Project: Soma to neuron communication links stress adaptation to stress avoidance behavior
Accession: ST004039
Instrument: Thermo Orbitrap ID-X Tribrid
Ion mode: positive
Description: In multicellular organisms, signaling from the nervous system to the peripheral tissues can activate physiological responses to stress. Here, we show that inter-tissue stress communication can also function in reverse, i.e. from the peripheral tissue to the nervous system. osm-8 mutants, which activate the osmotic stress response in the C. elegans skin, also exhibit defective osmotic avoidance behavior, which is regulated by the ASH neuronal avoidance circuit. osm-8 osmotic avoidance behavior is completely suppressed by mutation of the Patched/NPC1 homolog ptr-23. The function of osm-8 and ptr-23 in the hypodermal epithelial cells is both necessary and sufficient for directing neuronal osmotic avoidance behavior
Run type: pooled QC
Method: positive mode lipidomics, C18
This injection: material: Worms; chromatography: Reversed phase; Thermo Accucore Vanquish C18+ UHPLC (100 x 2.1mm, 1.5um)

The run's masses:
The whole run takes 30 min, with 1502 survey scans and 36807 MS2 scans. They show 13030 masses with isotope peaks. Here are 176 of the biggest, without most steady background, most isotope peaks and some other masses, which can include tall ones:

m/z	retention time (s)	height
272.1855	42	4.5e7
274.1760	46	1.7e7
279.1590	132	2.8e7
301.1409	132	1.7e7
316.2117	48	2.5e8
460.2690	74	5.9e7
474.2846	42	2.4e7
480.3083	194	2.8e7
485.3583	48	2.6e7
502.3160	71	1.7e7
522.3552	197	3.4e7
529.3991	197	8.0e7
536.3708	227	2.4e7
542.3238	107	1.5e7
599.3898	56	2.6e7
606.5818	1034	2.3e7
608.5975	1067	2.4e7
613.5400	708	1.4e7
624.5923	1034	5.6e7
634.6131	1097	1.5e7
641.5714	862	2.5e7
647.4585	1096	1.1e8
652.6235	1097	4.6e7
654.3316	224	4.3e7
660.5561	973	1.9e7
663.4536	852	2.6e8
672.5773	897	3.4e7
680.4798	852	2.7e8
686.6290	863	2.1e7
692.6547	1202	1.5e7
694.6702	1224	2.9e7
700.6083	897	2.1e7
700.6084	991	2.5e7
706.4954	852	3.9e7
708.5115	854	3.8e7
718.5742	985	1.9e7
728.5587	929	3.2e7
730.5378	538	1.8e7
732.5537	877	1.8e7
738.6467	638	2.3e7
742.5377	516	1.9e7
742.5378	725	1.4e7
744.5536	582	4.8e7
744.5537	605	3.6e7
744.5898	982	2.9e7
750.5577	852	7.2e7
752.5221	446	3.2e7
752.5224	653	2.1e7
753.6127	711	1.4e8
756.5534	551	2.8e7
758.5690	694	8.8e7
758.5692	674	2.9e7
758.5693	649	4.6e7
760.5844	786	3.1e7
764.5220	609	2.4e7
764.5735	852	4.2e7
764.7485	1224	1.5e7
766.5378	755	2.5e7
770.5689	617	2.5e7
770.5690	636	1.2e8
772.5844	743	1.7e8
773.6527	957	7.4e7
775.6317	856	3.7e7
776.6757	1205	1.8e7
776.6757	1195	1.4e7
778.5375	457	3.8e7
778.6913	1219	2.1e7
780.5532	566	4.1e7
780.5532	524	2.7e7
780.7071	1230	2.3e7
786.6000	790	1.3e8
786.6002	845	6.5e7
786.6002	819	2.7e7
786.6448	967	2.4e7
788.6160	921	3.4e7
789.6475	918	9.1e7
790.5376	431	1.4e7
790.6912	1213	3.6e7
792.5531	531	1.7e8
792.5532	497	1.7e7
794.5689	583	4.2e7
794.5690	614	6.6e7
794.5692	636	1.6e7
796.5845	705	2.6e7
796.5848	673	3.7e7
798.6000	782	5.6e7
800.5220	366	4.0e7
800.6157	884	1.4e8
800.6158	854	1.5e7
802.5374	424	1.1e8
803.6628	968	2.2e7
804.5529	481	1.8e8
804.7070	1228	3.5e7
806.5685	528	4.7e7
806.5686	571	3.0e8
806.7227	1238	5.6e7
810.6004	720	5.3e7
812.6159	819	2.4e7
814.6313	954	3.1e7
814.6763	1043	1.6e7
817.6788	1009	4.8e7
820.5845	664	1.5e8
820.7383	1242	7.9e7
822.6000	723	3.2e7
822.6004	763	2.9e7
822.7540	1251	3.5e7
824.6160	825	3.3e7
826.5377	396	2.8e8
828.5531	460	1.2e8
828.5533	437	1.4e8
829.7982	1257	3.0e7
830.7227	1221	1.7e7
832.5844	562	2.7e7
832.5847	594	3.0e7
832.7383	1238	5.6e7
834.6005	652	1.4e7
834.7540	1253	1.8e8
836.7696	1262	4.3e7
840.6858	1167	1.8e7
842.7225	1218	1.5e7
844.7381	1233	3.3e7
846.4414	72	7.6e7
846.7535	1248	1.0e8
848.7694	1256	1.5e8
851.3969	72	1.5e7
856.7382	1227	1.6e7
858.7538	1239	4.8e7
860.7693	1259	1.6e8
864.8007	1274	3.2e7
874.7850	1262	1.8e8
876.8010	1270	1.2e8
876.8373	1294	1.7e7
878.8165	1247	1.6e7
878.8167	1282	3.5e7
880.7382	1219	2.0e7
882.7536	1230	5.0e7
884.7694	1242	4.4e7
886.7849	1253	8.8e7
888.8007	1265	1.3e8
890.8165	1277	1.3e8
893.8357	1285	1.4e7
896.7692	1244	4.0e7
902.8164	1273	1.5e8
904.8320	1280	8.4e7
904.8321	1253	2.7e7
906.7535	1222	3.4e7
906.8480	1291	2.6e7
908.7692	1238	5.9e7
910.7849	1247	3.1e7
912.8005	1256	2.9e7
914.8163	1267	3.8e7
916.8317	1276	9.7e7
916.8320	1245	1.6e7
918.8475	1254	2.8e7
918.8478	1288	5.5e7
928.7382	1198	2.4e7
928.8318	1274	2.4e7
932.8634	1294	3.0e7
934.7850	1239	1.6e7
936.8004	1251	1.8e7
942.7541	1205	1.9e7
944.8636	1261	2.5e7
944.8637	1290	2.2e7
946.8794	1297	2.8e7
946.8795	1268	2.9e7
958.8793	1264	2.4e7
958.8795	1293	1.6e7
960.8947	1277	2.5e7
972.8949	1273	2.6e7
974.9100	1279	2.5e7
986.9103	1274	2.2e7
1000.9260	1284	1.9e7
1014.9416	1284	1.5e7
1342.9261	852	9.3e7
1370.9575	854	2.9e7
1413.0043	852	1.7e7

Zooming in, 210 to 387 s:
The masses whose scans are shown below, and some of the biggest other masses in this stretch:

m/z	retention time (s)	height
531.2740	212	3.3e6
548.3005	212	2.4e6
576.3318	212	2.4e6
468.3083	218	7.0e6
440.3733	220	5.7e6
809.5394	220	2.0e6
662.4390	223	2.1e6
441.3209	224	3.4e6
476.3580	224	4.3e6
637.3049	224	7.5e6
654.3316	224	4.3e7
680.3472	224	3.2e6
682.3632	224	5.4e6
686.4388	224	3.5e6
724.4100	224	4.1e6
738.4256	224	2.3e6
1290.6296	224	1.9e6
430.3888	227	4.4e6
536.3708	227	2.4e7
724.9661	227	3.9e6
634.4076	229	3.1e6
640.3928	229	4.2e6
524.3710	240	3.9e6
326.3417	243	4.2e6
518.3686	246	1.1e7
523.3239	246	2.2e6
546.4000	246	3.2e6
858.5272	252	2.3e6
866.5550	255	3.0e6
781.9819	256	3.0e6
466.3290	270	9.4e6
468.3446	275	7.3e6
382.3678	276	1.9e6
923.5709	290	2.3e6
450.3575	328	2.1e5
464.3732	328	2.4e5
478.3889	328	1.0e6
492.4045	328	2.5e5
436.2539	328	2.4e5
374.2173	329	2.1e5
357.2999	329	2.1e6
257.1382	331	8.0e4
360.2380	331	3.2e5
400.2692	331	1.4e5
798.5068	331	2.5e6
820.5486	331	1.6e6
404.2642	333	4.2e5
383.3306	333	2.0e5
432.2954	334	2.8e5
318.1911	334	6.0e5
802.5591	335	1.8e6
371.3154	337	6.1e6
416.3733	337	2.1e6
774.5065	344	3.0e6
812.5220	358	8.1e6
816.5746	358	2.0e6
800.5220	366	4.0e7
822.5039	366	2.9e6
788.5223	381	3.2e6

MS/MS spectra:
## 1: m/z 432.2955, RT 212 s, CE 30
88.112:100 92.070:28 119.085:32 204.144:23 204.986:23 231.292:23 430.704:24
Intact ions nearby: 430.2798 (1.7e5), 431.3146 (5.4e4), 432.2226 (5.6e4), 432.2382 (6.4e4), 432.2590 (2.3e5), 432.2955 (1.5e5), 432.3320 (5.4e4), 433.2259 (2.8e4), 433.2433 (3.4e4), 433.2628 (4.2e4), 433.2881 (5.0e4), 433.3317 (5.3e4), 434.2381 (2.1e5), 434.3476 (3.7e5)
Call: Low-mass fragments fit 119.085 C9H11+, 88.112 C5H14N+. Ranked ion formulas (unconfirmed): C22H42NO7+ 0.14. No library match. The spectrum may be mixed.

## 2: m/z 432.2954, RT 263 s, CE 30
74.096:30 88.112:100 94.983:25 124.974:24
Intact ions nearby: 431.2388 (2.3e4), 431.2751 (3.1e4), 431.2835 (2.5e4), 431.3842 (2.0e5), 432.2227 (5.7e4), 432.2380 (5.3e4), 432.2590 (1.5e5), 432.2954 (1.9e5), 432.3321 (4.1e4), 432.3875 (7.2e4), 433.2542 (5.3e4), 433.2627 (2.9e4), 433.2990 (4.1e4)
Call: Best ion formula, uncertain: C22H42NO7+. A better scan would help confirm this. The spectrum may be mixed.
Fragment ions: 88.112 C5H14N+ | 74.096 C4H12N+

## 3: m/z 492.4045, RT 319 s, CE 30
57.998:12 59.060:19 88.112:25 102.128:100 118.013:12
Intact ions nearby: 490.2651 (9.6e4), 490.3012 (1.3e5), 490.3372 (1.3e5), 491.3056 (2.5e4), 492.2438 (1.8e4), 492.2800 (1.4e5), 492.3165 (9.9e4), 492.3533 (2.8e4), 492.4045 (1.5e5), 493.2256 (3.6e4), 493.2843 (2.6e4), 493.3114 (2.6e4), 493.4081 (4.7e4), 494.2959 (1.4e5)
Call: Best ion formula, uncertain: C30H54NO4+. The spectrum may be mixed.
Fragment ions: 118.013 C3H4NO4+ | 102.128 C6H16N+ | 88.112 C5H14N+

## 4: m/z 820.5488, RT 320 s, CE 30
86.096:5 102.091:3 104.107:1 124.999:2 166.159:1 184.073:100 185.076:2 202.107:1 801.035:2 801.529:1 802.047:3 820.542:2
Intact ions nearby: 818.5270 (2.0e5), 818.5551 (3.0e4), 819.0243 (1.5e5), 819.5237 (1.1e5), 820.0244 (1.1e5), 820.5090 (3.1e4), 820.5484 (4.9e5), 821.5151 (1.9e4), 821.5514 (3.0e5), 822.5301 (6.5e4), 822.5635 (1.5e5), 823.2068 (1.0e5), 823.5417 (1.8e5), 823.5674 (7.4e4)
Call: Likely the lipid PC 38:7;O (C46H78NO9P, [M+H]+).
Fragment ions: 820.542 precursor | 184.073 C5H15NO4P+ | 86.096 C5H12N+

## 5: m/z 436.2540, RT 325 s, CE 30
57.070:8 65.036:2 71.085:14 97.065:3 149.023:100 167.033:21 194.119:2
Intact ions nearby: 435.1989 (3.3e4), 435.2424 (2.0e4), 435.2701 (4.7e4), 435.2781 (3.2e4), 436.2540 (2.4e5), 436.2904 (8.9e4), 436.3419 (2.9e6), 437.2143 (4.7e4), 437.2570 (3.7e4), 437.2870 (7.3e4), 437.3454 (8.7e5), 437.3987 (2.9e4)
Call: Low-mass fragments fit 71.085 C5H11+, 57.070 C4H9+. No confident formula. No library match. The spectrum may be mixed.

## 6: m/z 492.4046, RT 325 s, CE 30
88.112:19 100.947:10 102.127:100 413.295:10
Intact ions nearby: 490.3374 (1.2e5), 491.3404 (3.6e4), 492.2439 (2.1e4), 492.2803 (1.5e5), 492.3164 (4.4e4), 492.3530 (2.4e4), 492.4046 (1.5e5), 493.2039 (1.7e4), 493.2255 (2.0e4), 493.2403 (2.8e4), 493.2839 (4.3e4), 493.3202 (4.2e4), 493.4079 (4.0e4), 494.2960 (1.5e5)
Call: Best ion formula, uncertain: C30H54NO4+. A better scan would help confirm this. The spectrum may be mixed.
Fragment ions: 102.127 C6H16N+ | 88.112 C5H14N+

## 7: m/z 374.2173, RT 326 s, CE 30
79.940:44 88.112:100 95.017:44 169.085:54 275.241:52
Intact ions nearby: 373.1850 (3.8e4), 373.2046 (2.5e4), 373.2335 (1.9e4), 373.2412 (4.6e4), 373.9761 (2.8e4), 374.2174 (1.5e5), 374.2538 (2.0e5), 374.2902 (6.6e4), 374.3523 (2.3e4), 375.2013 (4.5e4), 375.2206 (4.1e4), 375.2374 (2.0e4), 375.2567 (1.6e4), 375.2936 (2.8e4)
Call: Best ion formula, uncertain: C18H32NO7+. A better scan would help confirm this. The spectrum may be mixed.
Fragment ions: 169.085 C9H13O3+ | 88.112 C5H14N+

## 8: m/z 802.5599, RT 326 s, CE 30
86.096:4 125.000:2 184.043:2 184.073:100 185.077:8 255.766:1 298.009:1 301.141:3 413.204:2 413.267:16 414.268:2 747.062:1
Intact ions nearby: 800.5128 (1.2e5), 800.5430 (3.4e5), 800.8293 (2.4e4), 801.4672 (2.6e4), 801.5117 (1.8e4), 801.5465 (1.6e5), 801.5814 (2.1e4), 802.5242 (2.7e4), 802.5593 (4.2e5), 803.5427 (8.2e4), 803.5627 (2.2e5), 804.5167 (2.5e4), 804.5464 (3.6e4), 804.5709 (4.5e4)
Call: Best ion formula, uncertain: C43H81NO10P+.
Fragment ions: 184.073 C5H15NO4P+

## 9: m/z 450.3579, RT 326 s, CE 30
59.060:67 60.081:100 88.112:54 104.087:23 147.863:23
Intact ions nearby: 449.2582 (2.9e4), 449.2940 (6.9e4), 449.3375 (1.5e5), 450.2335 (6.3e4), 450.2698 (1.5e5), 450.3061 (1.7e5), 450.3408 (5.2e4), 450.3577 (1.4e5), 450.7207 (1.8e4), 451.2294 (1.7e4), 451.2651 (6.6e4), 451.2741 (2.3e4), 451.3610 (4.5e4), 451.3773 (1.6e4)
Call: Low-mass fragments fit 88.112 C5H14N+, 60.081 C3H10N+, 59.060 C2H7N2+. No confident formula. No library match. The spectrum may be mixed.

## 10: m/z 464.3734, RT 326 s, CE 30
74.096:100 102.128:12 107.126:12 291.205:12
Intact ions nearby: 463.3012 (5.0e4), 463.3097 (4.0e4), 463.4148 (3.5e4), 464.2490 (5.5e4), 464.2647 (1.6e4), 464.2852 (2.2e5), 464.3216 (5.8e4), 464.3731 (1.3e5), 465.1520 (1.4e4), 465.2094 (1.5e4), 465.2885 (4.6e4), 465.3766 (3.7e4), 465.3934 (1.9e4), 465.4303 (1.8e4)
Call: The ion is C28H50NO4+. A better scan would help confirm this. The spectrum may be mixed.
Fragment ions: 102.128 C6H16N+ | 74.096 C4H12N+

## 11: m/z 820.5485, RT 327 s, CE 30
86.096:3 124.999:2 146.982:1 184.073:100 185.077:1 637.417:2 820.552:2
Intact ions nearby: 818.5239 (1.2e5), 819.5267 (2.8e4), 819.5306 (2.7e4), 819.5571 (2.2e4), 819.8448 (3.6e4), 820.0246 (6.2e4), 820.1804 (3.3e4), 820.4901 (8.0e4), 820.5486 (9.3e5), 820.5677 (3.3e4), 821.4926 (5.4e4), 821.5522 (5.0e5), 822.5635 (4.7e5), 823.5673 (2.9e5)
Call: Likely the lipid PC 38:7;O (C46H78NO9P, [M+H]+).
Fragment ions: 820.552 precursor | 184.073 C5H15NO4P+

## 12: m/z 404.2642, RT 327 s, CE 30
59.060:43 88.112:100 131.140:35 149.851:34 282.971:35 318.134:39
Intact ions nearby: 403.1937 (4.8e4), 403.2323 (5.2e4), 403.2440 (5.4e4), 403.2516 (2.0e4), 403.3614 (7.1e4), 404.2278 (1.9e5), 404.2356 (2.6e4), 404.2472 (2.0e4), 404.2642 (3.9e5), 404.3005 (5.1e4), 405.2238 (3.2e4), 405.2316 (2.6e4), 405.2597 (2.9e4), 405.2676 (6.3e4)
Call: Best ion formula, uncertain: C20H38NO7+. A better scan would help confirm this. Much of the strong signal is not assigned to this ion.

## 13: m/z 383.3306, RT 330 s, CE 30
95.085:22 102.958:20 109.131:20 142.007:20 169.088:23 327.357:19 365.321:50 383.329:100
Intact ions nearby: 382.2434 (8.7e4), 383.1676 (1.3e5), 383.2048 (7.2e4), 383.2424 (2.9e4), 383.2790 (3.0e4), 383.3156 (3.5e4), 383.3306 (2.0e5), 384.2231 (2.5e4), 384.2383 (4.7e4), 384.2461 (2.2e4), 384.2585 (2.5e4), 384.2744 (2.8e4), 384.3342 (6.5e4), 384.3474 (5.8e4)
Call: The ion is C27H43O+. A better scan would help confirm this. The spectrum may be mixed.

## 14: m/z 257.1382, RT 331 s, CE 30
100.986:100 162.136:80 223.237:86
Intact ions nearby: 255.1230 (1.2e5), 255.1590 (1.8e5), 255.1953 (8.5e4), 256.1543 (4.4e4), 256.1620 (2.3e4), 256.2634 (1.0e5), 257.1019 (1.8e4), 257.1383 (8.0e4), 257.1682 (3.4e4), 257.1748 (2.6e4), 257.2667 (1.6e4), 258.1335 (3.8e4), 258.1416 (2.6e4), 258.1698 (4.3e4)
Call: Best ion formula, uncertain: C13H21O5+. This ion alone may not settle the call. The spectrum may be mixed.

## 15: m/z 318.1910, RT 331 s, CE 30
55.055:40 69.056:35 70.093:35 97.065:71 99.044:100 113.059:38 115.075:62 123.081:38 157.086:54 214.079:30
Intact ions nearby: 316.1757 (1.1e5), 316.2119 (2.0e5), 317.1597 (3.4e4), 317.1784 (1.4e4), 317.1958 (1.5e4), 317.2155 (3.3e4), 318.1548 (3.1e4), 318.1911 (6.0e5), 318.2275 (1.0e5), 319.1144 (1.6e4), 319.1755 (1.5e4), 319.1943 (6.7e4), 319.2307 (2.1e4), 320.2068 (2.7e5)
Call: Best ion formula, uncertain: C15H28NO6+.
Fragment ions: 157.086 C8H13O3+ | 123.081 C8H11O+ | 115.075 C6H11O2+ | 113.059 C6H9O2+ | 99.044 C5H7O2+ | 97.065 C6H9O+ | 55.055 C4H7+

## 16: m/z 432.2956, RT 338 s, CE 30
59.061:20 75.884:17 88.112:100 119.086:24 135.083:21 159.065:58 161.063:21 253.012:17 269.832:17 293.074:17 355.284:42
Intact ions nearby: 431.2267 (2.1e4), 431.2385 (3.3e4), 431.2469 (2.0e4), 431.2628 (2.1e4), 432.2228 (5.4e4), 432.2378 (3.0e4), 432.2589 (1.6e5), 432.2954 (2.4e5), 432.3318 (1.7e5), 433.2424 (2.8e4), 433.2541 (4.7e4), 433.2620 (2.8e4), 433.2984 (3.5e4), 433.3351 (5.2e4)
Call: Best ion formula, uncertain: C22H42NO7+. A better scan would help confirm this. The spectrum may be mixed.
Fragment ions: 355.284 C21H39O4+ (CH3NO3 lost) | 159.065 C7H11O4+ | 119.086 C9H11+ | 88.112 C5H14N+

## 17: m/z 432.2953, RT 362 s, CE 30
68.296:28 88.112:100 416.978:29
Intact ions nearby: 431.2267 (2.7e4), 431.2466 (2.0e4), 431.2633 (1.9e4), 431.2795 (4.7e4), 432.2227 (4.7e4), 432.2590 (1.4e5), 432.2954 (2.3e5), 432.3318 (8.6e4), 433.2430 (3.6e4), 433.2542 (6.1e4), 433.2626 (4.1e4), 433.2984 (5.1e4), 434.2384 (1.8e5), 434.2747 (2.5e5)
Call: Best ion formula, uncertain: C22H42NO7+. A better scan would help confirm this. The spectrum may be mixed.
Fragment ions: 88.112 C5H14N+

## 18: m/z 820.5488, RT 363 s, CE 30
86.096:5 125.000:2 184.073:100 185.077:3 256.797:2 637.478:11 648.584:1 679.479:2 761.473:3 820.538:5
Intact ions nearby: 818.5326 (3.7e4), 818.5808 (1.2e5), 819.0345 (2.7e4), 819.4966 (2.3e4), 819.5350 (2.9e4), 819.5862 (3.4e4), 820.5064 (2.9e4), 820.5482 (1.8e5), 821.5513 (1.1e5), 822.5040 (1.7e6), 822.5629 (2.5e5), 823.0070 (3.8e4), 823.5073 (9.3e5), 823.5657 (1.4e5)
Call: Likely the lipid PC 38:7;O (C46H78NO9P, [M+H]+).
Fragment ions: 820.538 precursor | 637.478 C34H70O8P+ | 184.073 C5H15NO4P+ | 86.096 C5H12N+

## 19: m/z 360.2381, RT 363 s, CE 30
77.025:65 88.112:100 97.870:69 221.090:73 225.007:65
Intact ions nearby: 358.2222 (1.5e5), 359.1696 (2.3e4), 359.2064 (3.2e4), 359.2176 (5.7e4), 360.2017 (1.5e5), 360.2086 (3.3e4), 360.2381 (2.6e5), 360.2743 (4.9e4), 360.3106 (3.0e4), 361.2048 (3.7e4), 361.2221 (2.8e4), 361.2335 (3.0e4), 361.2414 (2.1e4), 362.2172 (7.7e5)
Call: Best ion formula, uncertain: C18H34NO6+. A better scan would help confirm this. The spectrum may be mixed.

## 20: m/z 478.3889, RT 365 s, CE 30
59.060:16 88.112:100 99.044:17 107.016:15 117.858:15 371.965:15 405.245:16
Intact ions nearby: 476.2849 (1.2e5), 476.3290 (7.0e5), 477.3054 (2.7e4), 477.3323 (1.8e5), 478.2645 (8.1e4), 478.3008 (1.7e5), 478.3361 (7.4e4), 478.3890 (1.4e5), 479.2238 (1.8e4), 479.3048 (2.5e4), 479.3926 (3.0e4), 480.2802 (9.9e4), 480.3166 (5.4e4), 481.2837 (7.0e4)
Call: The ion is C29H52NO4+. A better scan would help confirm this. The spectrum may be mixed.
Fragment ions: 99.044 C5H7O2+ | 88.112 C5H14N+

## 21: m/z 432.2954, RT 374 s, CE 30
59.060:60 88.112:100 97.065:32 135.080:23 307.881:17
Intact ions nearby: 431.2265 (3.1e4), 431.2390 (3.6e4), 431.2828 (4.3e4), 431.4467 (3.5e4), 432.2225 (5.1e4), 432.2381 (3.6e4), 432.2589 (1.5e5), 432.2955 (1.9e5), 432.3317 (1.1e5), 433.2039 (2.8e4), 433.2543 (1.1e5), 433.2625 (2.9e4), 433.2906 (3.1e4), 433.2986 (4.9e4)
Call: Best ion formula, uncertain: C22H42NO7+. A better scan would help confirm this. The spectrum may be mixed.
Fragment ions: 135.080 C9H11O+ | 97.065 C6H9O+ | 88.112 C5H14N+

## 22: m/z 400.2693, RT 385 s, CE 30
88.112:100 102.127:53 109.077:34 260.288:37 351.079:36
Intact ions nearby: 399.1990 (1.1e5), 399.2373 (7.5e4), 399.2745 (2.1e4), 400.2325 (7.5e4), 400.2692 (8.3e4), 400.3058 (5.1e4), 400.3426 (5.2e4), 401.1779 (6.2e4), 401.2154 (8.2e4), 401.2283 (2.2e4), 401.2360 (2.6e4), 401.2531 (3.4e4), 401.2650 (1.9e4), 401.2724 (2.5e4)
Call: Best ion formula, uncertain: C21H38NO6+. The spectrum may be mixed.
Fragment ions: 102.127 C6H16N+ | 88.112 C5H14N+

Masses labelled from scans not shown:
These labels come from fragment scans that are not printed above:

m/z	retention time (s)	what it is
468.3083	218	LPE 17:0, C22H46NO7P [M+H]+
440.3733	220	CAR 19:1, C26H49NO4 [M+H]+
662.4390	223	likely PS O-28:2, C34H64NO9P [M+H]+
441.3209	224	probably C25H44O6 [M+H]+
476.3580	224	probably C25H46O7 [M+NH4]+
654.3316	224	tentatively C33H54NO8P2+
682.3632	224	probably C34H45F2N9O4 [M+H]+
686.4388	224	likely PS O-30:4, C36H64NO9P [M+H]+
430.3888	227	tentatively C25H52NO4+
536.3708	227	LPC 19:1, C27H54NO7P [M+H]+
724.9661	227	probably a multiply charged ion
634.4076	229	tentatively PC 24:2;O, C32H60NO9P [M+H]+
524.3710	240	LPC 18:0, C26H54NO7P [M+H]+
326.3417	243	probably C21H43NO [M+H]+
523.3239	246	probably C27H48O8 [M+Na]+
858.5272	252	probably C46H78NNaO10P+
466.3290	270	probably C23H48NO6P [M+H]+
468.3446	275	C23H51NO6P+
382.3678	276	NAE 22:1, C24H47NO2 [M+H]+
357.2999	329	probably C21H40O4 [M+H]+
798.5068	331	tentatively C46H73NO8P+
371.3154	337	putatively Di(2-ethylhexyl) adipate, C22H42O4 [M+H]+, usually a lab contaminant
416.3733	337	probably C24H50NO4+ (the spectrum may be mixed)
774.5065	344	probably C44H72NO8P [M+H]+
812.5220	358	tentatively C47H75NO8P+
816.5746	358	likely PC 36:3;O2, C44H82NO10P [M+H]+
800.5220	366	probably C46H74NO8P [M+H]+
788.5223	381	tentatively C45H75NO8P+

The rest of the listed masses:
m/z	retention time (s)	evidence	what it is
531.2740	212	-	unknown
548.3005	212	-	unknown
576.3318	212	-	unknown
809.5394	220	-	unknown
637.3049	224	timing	probably [M+H]+ of the molecule that gives 654.3316 (tentatively C33H50O8P2)
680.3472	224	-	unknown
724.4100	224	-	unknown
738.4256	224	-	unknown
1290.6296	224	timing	probably [2M+NH4]+ of the molecule that gives 654.3316 (tentatively C33H50O8P2)
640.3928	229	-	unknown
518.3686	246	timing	probably [M+NH4]+ of the molecule that gives 523.3239 (C27H48O8)
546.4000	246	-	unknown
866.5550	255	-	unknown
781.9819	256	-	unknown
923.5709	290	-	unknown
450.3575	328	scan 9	unknown
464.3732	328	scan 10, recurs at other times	probably C28H50NO4+ (the spectrum may be mixed) (perhaps background, or a peak's tail)
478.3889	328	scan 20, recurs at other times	probably C29H52NO4+ (the spectrum may be mixed) (perhaps background, or a peak's tail)
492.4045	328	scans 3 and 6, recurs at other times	tentatively C30H54NO4+ (the spectrum may be mixed) (perhaps background, or a peak's tail)
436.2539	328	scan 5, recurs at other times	unknown (perhaps background, or a peak's tail)
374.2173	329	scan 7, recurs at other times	tentatively C18H32NO7+ (the spectrum may be mixed) (perhaps background, or a peak's tail)
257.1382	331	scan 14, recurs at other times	tentatively C13H21O5+ (the spectrum may be mixed) (perhaps background, or a peak's tail)
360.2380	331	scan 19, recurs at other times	tentatively C18H34NO6+ (the spectrum may be mixed) (perhaps background, or a peak's tail)
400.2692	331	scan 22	tentatively C21H38NO6+ (the spectrum may be mixed)
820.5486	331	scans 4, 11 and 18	likely PC 38:7;O, C46H78NO9P [M+H]+
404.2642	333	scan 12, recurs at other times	tentatively C20H38NO7+ (the spectrum may be mixed) (perhaps background, or a peak's tail)
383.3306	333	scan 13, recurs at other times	probably C27H43O+ (the spectrum may be mixed) (perhaps background, or a peak's tail)
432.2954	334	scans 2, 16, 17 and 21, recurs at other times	tentatively C22H42NO7+ (the spectrum may be mixed) (perhaps background, or a peak's tail)
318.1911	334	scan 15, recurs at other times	tentatively C15H28NO6+ (perhaps background, or a peak's tail)
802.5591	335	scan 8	tentatively C43H81NO10P+
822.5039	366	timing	probably [M+Na]+ of the molecule that gives 800.5220 (C46H74NO8P)

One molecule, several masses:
- At 224 s, 3 masses probably come from one molecule, C33H50O8P2: 654.3316 [M+NH4]+, 637.3049 [M+H]+ and 1290.6296 [2M+NH4]+.
- At 246 s, 2 masses probably come from one molecule, C27H48O8: 523.3239 [M+Na]+ and 518.3686 [M+NH4]+.
- At 366 s, 2 masses probably come from one molecule, C46H74NO8P: 800.5220 [M+H]+ and 822.5039 [M+Na]+.